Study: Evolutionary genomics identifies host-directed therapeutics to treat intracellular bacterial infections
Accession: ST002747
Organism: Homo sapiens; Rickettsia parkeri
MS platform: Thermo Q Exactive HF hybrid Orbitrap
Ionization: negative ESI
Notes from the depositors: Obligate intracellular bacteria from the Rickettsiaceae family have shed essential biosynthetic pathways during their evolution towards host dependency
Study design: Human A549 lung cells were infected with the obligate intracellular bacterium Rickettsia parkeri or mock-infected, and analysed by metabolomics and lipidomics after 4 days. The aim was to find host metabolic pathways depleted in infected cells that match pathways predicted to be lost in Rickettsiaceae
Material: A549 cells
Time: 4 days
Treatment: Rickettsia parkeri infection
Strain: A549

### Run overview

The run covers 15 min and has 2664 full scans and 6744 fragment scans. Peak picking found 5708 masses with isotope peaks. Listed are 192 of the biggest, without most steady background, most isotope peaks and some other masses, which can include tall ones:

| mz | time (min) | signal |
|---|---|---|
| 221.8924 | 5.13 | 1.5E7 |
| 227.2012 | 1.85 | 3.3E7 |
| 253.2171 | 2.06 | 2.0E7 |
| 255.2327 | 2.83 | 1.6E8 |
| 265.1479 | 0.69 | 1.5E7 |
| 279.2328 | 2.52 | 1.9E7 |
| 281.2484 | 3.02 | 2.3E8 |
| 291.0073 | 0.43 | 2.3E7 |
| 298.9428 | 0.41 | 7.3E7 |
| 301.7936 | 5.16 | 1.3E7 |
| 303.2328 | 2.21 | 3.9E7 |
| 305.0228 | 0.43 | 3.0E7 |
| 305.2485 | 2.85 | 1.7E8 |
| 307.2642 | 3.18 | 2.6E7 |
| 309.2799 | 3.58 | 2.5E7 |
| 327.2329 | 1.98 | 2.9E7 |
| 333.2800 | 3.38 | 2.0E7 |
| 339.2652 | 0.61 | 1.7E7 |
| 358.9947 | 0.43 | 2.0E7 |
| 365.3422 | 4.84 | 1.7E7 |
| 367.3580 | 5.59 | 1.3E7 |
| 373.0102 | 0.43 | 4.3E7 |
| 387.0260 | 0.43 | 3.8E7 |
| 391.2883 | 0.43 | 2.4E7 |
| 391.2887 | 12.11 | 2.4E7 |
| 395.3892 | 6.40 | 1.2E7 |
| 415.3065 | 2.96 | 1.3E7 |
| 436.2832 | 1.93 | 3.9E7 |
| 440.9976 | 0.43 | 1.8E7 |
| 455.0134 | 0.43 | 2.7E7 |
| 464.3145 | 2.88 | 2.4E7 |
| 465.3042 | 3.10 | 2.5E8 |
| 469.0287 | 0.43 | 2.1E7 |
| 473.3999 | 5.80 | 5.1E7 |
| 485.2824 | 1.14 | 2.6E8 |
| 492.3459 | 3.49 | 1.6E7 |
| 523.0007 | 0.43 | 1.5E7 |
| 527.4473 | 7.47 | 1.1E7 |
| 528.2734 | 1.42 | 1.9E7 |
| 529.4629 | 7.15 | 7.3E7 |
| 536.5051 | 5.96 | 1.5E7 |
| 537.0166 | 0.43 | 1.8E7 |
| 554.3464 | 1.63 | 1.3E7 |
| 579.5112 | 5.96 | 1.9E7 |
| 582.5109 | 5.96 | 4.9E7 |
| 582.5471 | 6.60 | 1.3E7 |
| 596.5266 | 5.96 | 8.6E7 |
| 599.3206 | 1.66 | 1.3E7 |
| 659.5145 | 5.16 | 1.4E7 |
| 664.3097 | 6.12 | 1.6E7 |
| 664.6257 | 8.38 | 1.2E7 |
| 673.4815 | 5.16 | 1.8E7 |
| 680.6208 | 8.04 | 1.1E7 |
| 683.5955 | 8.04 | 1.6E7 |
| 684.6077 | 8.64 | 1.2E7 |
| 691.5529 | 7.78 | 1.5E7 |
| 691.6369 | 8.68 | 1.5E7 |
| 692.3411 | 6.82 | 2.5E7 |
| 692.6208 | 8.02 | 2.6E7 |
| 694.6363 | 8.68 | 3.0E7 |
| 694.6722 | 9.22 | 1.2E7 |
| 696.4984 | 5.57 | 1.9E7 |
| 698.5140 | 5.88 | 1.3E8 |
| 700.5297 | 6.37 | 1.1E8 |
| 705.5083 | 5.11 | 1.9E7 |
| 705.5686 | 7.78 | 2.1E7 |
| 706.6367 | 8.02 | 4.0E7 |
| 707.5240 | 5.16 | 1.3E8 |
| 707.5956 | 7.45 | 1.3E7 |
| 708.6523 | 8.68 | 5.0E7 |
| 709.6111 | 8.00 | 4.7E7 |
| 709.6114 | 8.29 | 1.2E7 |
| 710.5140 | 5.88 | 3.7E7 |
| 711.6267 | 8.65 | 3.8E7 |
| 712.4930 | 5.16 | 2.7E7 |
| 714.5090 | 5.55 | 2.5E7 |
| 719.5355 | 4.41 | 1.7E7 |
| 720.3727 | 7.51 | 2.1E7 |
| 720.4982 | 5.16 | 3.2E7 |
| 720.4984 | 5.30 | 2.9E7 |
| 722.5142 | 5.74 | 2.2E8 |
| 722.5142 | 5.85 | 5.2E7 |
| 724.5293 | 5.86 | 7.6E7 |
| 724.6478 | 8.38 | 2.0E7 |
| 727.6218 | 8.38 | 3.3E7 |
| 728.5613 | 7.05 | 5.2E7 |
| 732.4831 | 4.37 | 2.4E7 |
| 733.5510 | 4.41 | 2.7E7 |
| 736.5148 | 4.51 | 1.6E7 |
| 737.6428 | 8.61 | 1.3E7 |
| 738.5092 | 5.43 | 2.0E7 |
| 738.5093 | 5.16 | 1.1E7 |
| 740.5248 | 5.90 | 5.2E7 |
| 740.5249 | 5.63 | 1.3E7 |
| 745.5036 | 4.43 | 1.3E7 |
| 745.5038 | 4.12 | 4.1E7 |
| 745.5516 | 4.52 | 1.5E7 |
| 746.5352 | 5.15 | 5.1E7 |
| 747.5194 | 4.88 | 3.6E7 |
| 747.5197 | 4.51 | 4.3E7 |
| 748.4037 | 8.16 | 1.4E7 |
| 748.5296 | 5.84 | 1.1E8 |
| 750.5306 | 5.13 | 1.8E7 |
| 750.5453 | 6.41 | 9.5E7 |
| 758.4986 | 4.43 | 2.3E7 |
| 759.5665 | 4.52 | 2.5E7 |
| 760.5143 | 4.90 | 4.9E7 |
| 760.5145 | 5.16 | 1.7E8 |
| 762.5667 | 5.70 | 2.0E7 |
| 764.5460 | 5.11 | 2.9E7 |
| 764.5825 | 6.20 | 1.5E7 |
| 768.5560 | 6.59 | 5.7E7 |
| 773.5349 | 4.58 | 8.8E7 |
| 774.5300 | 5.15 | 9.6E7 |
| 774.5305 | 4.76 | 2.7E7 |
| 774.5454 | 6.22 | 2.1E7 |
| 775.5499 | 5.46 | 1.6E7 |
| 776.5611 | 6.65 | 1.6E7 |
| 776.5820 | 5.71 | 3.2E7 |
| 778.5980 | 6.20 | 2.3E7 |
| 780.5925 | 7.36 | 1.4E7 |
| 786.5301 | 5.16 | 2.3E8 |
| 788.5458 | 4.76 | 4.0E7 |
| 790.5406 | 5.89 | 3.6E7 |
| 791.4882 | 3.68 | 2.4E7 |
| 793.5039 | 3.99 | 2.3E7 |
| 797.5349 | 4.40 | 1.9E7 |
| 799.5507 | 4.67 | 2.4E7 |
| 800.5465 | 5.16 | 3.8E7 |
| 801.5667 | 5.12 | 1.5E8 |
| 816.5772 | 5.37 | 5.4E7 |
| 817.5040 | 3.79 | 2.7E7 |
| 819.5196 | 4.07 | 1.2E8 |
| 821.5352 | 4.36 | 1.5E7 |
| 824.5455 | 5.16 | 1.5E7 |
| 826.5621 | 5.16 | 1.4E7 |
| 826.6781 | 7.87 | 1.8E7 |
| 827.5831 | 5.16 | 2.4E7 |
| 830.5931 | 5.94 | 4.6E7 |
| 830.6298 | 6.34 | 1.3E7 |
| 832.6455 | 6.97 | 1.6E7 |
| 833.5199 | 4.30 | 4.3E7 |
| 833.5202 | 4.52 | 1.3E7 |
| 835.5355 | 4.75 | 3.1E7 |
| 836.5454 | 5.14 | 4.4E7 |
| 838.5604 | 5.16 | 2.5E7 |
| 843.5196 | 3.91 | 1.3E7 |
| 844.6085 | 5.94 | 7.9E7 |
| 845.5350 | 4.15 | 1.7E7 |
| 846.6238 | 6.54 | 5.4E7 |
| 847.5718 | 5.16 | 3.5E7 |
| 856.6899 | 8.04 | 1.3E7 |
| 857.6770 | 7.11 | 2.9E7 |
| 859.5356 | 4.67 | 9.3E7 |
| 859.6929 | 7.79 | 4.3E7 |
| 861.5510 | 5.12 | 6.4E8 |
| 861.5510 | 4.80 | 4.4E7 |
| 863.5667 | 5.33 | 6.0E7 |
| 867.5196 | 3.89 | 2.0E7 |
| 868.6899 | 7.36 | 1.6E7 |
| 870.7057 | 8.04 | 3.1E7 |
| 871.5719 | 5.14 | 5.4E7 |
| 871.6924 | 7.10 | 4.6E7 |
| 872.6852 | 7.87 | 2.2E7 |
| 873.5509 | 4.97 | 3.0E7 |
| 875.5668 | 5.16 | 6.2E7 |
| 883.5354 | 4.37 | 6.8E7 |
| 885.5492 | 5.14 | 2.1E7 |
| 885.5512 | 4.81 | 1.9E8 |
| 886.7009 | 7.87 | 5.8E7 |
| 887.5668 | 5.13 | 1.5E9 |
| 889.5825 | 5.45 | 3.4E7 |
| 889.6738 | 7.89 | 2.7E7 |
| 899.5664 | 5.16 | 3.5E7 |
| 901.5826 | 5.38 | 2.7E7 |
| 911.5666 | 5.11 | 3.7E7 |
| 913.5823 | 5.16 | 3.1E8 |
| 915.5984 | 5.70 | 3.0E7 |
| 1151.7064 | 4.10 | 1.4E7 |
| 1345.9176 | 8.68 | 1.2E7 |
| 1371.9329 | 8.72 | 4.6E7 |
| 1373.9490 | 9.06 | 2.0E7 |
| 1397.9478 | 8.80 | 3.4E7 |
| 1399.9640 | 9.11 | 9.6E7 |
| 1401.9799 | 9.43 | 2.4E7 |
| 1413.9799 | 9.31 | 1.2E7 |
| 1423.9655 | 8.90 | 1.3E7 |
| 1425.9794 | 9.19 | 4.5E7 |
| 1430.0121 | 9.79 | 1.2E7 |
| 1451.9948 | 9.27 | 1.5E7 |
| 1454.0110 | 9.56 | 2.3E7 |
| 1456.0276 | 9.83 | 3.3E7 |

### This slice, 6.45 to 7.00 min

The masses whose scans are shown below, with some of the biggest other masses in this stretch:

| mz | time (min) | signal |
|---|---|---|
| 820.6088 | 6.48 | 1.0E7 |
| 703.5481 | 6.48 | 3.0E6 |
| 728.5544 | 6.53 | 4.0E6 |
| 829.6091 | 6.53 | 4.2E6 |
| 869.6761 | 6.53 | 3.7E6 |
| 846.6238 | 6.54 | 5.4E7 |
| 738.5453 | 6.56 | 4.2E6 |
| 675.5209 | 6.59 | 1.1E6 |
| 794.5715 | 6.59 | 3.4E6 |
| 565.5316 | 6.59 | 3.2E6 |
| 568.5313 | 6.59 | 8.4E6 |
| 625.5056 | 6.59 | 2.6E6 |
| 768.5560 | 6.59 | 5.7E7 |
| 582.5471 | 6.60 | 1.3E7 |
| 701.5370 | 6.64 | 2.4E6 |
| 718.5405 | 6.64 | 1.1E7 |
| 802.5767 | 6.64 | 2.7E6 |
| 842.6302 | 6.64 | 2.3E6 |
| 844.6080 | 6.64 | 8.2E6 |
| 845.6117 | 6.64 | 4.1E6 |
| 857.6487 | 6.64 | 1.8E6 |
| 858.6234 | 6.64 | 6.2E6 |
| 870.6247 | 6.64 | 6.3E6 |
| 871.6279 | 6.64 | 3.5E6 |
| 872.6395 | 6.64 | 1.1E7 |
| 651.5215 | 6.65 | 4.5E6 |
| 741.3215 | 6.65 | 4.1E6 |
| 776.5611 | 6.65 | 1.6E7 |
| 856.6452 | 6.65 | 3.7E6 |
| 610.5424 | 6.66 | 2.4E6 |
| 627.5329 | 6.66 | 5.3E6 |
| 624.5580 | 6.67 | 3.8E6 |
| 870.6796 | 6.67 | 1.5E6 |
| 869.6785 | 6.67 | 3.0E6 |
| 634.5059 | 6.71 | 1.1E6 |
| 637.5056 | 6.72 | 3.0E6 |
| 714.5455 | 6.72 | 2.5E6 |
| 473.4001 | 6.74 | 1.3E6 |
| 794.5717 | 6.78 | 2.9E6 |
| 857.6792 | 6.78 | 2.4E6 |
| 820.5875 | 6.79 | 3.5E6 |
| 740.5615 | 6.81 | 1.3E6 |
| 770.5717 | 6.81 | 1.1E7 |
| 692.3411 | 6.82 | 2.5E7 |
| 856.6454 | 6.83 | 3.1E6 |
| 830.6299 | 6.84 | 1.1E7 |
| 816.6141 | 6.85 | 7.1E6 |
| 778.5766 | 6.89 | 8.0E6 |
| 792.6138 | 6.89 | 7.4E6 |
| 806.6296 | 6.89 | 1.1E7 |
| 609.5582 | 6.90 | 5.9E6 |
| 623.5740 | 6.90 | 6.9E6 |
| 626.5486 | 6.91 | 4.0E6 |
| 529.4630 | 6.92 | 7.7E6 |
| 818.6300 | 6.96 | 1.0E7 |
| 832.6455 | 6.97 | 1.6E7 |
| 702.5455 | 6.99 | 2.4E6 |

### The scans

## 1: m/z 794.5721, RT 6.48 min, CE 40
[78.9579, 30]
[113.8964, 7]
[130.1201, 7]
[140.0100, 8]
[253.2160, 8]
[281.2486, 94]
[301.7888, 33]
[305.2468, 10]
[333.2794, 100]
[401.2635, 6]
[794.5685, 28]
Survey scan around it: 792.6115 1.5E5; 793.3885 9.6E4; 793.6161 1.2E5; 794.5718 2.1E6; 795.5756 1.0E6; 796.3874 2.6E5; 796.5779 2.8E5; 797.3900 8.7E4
[M-H]- of PE 40:4, C45H82NO8P.
Peak formulas, by exact mass:
- 253.2160 = C16H29O2-
- 281.2486 = C18H33O2-
- 333.2794 = C22H37O2-
- 794.5685 = C45H81NO8P- (precursor)

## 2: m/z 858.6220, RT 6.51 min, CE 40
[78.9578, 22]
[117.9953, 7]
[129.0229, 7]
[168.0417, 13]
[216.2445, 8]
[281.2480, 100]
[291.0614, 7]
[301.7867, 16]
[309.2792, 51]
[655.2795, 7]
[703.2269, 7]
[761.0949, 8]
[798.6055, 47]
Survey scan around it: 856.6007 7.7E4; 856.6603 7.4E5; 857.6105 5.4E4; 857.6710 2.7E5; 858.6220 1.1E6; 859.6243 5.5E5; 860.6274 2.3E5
[M+HCOO]- of PC 18:1_20:1, C46H88NO8P (rule-based lipid annotation).
Peak formulas, by exact mass:
- 168.0417 = C8H8O4-•
- 281.2480 = C18H33O2-
- 309.2792 = C20H37O2-

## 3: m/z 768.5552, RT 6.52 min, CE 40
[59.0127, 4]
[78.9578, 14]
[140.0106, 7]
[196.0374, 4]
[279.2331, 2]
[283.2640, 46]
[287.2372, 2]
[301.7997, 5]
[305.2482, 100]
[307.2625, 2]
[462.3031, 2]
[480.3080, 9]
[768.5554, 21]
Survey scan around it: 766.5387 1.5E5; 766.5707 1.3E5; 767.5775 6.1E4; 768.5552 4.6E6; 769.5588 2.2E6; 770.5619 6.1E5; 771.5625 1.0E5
[M-H]- of PE 18:0_20:3, C43H80NO8P (rule-based lipid annotation).
Peak formulas, by exact mass:
- 283.2640 = C18H35O2-
- 305.2482 = C20H33O2-
- 480.3080 = C23H47NO7P-
- 768.5554 = C43H79NO8P- (precursor)

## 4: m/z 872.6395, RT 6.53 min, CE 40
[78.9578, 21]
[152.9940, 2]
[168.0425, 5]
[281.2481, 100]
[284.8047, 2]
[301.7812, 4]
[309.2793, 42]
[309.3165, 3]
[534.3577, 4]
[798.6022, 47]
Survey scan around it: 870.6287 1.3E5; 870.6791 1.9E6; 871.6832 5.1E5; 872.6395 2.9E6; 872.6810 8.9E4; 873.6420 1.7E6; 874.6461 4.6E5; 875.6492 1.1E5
Comes out with scan 2, and the two masses fit one molecule, C46H88NO8P, as [M+HCOO]- there and [M+CH3COO]- here. The fragments point to phosphatidylcholine: PC 18:1_20:1, C46H88NO8P, [M+CH3COO]-.
Peak formulas, by exact mass:
- 168.0425 = C4H11NO4P-
- 281.2481 = C18H33O2-
- 309.2793 = C20H37O2-
- 798.6022 = C45H85NO8P- (loss of C3H6O2)

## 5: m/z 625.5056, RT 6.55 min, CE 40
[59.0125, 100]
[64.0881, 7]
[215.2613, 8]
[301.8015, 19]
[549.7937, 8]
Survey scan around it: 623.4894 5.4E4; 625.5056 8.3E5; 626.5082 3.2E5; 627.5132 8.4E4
Tentative composition C37H69O7-. A better scan would help confirm this.

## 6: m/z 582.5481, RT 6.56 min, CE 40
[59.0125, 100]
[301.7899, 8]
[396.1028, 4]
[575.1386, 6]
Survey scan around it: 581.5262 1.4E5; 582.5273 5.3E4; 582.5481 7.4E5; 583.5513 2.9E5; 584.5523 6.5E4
Tentative composition C36H72NO4-.

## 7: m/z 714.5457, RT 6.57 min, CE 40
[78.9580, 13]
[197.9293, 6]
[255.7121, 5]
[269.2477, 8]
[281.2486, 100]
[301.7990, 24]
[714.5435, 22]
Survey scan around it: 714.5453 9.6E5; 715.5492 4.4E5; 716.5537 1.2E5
Likely formula C40H78NO7P ([M-H]-, ion C40H77NO7P-). Likely class: Glycerophospholipids.
Peak formulas, by exact mass:
- 78.9580 = O3P-
- 269.2477 = C17H33O2-
- 281.2486 = C18H33O2-
- 714.5435 = C40H77NO7P- (precursor)

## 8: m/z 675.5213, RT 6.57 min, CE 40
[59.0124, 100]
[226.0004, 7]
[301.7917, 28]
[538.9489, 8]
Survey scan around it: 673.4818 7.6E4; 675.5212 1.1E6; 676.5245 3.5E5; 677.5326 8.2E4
Tentative composition C41H71O7-.

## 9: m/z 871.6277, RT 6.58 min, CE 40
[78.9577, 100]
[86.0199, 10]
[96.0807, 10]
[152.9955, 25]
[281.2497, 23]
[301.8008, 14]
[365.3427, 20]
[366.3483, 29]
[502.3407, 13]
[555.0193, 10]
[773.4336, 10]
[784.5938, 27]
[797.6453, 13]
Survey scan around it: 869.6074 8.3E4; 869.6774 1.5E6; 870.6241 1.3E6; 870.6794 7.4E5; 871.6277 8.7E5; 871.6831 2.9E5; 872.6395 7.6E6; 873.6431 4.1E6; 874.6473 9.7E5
Composition C48H89NO10P-; not identified further. What was isolated is the M+1 isotope of that ion.

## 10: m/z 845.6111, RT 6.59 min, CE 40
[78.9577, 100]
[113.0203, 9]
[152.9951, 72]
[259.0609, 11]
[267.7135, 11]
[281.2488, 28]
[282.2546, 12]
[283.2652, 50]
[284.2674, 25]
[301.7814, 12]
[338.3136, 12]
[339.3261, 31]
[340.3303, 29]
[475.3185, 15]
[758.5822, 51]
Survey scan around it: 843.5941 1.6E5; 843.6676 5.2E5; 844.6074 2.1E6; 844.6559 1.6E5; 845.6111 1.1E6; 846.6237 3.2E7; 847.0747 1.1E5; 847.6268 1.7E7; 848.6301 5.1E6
Composition C46H87NO10P-; not identified further. What was isolated is the M+1 isotope of that ion.

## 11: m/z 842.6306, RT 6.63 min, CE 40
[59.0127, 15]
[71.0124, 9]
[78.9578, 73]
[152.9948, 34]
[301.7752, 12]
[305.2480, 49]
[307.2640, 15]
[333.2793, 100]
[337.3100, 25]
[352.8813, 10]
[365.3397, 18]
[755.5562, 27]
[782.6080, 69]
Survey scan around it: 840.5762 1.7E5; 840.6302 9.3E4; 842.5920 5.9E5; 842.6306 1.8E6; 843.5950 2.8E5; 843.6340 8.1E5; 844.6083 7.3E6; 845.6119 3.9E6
Tentatively the lipid PC O-38:3 (C46H88NO7P, [M+HCOO]-).
Peak formulas, by exact mass:
- 152.9948 = C3H6O5P-
- 305.2480 = C20H33O2-
- 307.2640 = C20H35O2-
- 333.2793 = C22H37O2-
- 337.3100 = C22H41O2-
- 755.5562 = C43H80O8P- (loss of C4H9NO)
- 782.6080 = C45H85NO7P- (loss of C2H4O2)

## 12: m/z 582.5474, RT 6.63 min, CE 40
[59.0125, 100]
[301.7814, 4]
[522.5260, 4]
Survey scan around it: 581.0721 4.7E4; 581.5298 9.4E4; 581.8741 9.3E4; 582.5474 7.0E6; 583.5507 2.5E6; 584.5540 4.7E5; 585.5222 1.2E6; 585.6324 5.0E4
Likely formula C34H69NO2 ([M+CH3COO]-, ion C36H72NO4-).

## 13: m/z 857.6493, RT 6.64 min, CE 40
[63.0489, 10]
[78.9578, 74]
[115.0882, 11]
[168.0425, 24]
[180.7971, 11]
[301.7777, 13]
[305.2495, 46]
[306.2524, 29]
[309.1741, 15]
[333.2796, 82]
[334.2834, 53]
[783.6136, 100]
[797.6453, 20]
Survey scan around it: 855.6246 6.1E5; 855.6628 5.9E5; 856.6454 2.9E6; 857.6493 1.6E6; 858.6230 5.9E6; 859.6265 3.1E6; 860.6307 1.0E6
Composition C48H91NO9P-; not identified further. What was isolated is the M+1 isotope of that ion.

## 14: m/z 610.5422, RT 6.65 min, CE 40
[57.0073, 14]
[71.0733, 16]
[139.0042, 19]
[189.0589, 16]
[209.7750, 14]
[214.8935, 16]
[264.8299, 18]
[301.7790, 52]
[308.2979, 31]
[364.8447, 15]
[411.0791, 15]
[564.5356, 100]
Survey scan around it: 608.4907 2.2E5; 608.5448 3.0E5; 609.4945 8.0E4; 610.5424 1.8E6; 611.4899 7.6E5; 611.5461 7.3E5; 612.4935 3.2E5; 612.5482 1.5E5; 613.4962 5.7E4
Composition C37H72NO5-; not identified further.

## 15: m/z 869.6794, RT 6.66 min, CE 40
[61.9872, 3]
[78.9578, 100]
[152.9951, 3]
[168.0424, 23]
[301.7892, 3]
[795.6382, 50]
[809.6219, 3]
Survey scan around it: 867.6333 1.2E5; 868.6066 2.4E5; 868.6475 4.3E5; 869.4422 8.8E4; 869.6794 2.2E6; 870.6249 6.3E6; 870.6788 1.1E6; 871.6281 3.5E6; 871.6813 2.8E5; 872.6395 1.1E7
Composition C49H94N2O8P-; not identified further.

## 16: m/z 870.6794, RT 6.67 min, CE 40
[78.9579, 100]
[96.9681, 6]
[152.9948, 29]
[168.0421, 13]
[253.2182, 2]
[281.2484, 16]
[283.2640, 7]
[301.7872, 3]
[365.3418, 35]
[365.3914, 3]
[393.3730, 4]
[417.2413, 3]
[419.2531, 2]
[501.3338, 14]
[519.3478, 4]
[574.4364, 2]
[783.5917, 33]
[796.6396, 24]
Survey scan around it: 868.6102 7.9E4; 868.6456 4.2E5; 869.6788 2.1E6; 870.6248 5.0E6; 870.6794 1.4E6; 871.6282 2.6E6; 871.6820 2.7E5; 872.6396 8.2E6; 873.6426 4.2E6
Composition C49H94N2O8P-; not identified further. Likely class: Sphingolipids. What was isolated is the M+1 isotope of that ion. The spectrum may be mixed.

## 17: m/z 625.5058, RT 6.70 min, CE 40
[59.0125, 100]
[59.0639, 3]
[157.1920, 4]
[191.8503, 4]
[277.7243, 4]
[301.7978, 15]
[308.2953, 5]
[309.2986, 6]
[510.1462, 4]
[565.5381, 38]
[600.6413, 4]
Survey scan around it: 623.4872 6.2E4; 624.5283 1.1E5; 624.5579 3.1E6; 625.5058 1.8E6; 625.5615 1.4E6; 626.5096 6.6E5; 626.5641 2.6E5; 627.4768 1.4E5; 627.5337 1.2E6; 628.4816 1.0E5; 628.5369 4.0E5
Tentative composition C37H69O7-. A better scan would help confirm this.

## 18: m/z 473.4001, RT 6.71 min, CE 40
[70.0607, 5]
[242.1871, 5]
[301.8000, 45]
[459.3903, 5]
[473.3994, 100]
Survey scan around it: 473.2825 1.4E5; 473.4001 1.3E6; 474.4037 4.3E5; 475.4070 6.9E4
Tentative composition C31H53O3-. A better scan would help confirm this.

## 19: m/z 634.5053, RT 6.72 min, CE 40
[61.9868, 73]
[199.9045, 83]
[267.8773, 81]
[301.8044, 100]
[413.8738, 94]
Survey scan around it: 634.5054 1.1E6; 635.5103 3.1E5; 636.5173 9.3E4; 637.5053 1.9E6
Likely inorganic or metal-containing ion.

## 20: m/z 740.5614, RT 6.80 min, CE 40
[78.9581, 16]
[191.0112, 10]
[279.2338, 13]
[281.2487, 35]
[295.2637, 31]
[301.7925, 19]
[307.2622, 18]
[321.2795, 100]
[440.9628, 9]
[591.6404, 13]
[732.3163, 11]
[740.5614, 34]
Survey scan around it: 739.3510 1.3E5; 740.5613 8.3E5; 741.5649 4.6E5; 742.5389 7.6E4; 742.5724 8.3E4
Likely formula C42H80NO7P ([M-H]-, ion C42H79NO7P-).
Peak formulas, by exact mass:
- 78.9581 = O3P-
- 191.0112 = C6H8O5P-
- 281.2487 = C18H33O2-
- 295.2637 = C19H35O2-
- 321.2795 = C21H37O2-
- 740.5614 = C42H79NO7P- (precursor)

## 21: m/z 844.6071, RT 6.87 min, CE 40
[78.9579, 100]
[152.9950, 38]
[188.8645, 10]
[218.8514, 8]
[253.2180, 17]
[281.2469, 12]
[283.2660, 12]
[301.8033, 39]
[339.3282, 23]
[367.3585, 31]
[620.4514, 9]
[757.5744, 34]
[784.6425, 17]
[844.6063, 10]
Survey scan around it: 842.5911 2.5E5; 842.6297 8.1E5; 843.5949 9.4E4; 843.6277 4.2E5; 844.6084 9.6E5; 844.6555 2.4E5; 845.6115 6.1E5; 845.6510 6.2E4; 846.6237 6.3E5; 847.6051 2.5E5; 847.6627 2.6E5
phosphatidylserine; PS 40:1; C46H88NO10P; [M-H]-. Only the total of carbons and double bonds is known.
Peak formulas, by exact mass:
- 152.9950 = C3H6O5P-
- 367.3585 = C24H47O2-
- 620.4514 = C36H62NO7-
- 757.5744 = C43H82O8P- (loss of C3H5NO2)
- 844.6063 = C46H87NO10P- (precursor)

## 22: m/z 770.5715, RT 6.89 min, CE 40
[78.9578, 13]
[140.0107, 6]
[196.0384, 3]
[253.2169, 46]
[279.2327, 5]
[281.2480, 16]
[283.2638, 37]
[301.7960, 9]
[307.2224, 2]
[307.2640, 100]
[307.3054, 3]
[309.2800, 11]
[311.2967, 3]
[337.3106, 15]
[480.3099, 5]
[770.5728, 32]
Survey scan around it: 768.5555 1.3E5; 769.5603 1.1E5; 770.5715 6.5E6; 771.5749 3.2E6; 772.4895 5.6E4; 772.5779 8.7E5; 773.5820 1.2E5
Fragments are those of a phosphatidylethanolamine. Mass fits PE 38:2, C43H82NO8P, as [M-H]-.
Peak formulas, by exact mass:
- 140.0107 = C2H7NO4P-
- 253.2169 = C16H29O2-
- 279.2327 = C18H31O2-
- 281.2480 = C18H33O2-
- 283.2638 = C18H35O2-
- 307.2640 = C20H35O2-
- 309.2800 = C20H37O2-
- 337.3106 = C22H41O2-
- 480.3099 = C23H47NO7P-
- 770.5728 = C43H81NO8P- (precursor)

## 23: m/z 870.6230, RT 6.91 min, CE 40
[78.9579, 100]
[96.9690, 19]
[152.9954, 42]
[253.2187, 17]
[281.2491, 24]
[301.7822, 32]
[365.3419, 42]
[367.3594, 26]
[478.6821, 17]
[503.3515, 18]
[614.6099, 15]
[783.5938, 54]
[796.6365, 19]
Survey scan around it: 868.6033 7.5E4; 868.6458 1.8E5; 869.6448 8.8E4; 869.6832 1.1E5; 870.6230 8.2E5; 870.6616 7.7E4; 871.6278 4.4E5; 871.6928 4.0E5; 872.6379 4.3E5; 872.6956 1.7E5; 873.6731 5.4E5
Fragments are those of a phosphatidylserine. Mass fits PS 18:1_24:1, C48H90NO10P, as [M-H]-.
Peak formulas, by exact mass:
- 96.9690 = H2O4P-
- 152.9954 = C3H6O5P-
- 281.2491 = C18H33O2-
- 365.3419 = C24H45O2-
- 503.3515 = C27H52O6P-
- 614.6099 = C38H80NO4-
- 796.6365 = C47H89O7P-•

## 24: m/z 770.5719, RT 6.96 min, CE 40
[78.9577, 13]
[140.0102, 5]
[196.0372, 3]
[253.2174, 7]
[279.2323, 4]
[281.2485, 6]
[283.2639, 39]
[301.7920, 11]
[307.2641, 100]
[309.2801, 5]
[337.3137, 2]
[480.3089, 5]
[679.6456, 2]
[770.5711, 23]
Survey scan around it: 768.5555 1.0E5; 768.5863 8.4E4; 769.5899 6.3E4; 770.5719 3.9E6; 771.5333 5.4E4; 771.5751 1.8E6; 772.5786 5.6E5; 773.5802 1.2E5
Level 3: PE 18:0_20:2 | C43H82NO8P | [M-H]-.
Peak formulas, by exact mass:
- 253.2174 = C16H29O2-
- 281.2485 = C18H33O2-
- 283.2639 = C18H35O2-
- 307.2641 = C20H35O2-
- 309.2801 = C20H37O2-
- 480.3089 = C23H47NO7P-
- 770.5711 = C43H81NO8P- (precursor)

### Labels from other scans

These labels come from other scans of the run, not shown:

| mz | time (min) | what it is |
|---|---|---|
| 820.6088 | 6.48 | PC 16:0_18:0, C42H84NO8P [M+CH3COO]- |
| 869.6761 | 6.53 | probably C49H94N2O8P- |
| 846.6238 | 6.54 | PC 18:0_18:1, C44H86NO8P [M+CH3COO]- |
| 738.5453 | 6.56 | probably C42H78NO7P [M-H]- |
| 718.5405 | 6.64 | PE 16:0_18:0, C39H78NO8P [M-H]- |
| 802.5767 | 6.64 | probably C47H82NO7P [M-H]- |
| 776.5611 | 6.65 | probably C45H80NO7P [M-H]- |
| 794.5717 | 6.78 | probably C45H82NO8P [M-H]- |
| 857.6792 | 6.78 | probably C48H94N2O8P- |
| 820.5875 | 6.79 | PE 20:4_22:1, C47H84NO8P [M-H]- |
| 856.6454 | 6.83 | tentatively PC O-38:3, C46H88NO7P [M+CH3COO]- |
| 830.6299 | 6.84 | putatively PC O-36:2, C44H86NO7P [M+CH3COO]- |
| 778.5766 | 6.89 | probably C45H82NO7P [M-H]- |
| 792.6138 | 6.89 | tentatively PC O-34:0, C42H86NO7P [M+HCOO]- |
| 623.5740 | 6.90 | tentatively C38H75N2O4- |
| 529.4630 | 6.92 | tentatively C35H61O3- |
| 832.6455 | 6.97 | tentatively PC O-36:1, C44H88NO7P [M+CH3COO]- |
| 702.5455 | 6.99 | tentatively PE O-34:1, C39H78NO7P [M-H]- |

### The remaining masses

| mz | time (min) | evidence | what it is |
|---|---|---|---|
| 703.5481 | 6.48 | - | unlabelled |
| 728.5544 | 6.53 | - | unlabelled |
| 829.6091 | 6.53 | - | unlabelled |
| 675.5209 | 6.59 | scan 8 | tentatively C41H71O7- |
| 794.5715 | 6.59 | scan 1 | PE 40:4, C45H82NO8P [M-H]- |
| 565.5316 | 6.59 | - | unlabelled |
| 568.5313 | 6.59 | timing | probably [M+HCOO]- of the molecule that gives 582.5471 (C34H69NO2) |
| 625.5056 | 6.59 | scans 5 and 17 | tentatively C37H69O7- |
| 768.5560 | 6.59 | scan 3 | PE 18:0_20:3, C43H80NO8P [M-H]- |
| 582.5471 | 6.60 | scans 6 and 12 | probably C34H69NO2 [M+CH3COO]- |
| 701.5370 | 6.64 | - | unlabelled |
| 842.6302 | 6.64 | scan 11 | tentatively PC O-38:3, C46H88NO7P [M+HCOO]- |
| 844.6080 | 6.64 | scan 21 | PS 40:1, C46H88NO10P [M-H]- |
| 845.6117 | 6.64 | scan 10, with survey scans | probably an isotope peak of 844.6080 |
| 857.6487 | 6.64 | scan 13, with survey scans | probably an isotope peak of 856.6452 |
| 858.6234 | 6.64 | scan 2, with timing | probably [M+HCOO]- of the molecule that gives 872.6395 (PC 18:1_20:1) |
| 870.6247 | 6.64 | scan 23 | PS 18:1_24:1, C48H90NO10P [M-H]- |
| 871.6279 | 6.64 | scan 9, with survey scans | probably an isotope peak of 870.6247 |
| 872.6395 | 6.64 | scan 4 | PC 18:1_20:1, C46H88NO8P [M+CH3COO]- |
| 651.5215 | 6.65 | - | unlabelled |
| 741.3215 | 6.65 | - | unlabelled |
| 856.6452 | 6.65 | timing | probably [M+CH3COO]- of the molecule that gives 842.6302 (tentatively PC O-38:3) |
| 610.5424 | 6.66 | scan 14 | probably C37H72NO5-, which with 624.5580 and 627.5329 fits [M+HCOO]- of C36H71NO3 |
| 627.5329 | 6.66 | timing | probably [M+NO3]- of the molecule that gives 610.5424 (C36H71NO3) |
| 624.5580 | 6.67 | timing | probably [M+CH3COO]- of the molecule that gives 610.5424 (C36H71NO3) |
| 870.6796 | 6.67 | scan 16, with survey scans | probably an isotope peak of 869.6785 |
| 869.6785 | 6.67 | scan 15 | probably C49H94N2O8P- |
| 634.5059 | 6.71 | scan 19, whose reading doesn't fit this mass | unlabelled |
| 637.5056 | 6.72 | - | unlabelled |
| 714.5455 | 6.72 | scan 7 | probably C40H78NO7P [M-H]- |
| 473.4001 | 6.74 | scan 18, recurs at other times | tentatively C31H53O3- (perhaps background, or a peak's tail) |
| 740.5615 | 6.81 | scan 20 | probably C42H80NO7P [M-H]- |
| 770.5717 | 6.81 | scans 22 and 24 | PE 38:2, C43H82NO8P [M-H]- |
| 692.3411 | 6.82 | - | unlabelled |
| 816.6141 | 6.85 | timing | probably [M+HCOO]- of the molecule that gives 830.6299 (putatively PC O-36:2) |
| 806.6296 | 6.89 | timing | probably [M+CH3COO]- of the molecule that gives 792.6138 (tentatively PC O-34:0) |
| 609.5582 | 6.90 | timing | probably [M+HCOO]- of the molecule that gives 623.5740 (tentatively C36H72N2O2) |
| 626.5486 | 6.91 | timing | probably [M+NO3]- of the molecule that gives 623.5740 (tentatively C36H72N2O2) |
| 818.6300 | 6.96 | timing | probably [M+HCOO]- of the molecule that gives 832.6455 (tentatively PC O-36:1) |

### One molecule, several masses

- At 6.60 min, 2 masses probably come from one molecule, C34H69NO2: 582.5471 [M+CH3COO]- and 568.5313 [M+HCOO]-.
- At 6.64 min, 2 masses probably come from one molecule, PC 18:1_20:1 (C46H88NO8P): 872.6395 [M+CH3COO]- and 858.6234 [M+HCOO]-.
- At 6.64 min, 2 masses probably come from one molecule, tentatively PC O-38:3 (C46H88NO7P): 842.6302 [M+HCOO]- and 856.6452 [M+CH3COO]-.
- At 6.66 min, 3 masses probably come from one molecule, C36H71NO3: 610.5424 [M+HCOO]-, 624.5580 [M+CH3COO]- and 627.5329 [M+NO3]-.
- At 6.84 min, 2 masses probably come from one molecule, putatively PC O-36:2 (C44H86NO7P): 830.6299 [M+CH3COO]- and 816.6141 [M+HCOO]-.
- At 6.89 min, 2 masses probably come from one molecule, tentatively PC O-34:0 (C42H86NO7P): 792.6138 [M+HCOO]- and 806.6296 [M+CH3COO]-.
- At 6.90 min, 3 masses probably come from one molecule, C36H72N2O2: 623.5740 [M+CH3COO]-, 609.5582 [M+HCOO]- and 626.5486 [M+NO3]-.
- At 6.97 min, 2 masses probably come from one molecule, tentatively PC O-36:1 (C44H88NO7P): 832.6455 [M+CH3COO]- and 818.6300 [M+HCOO]-.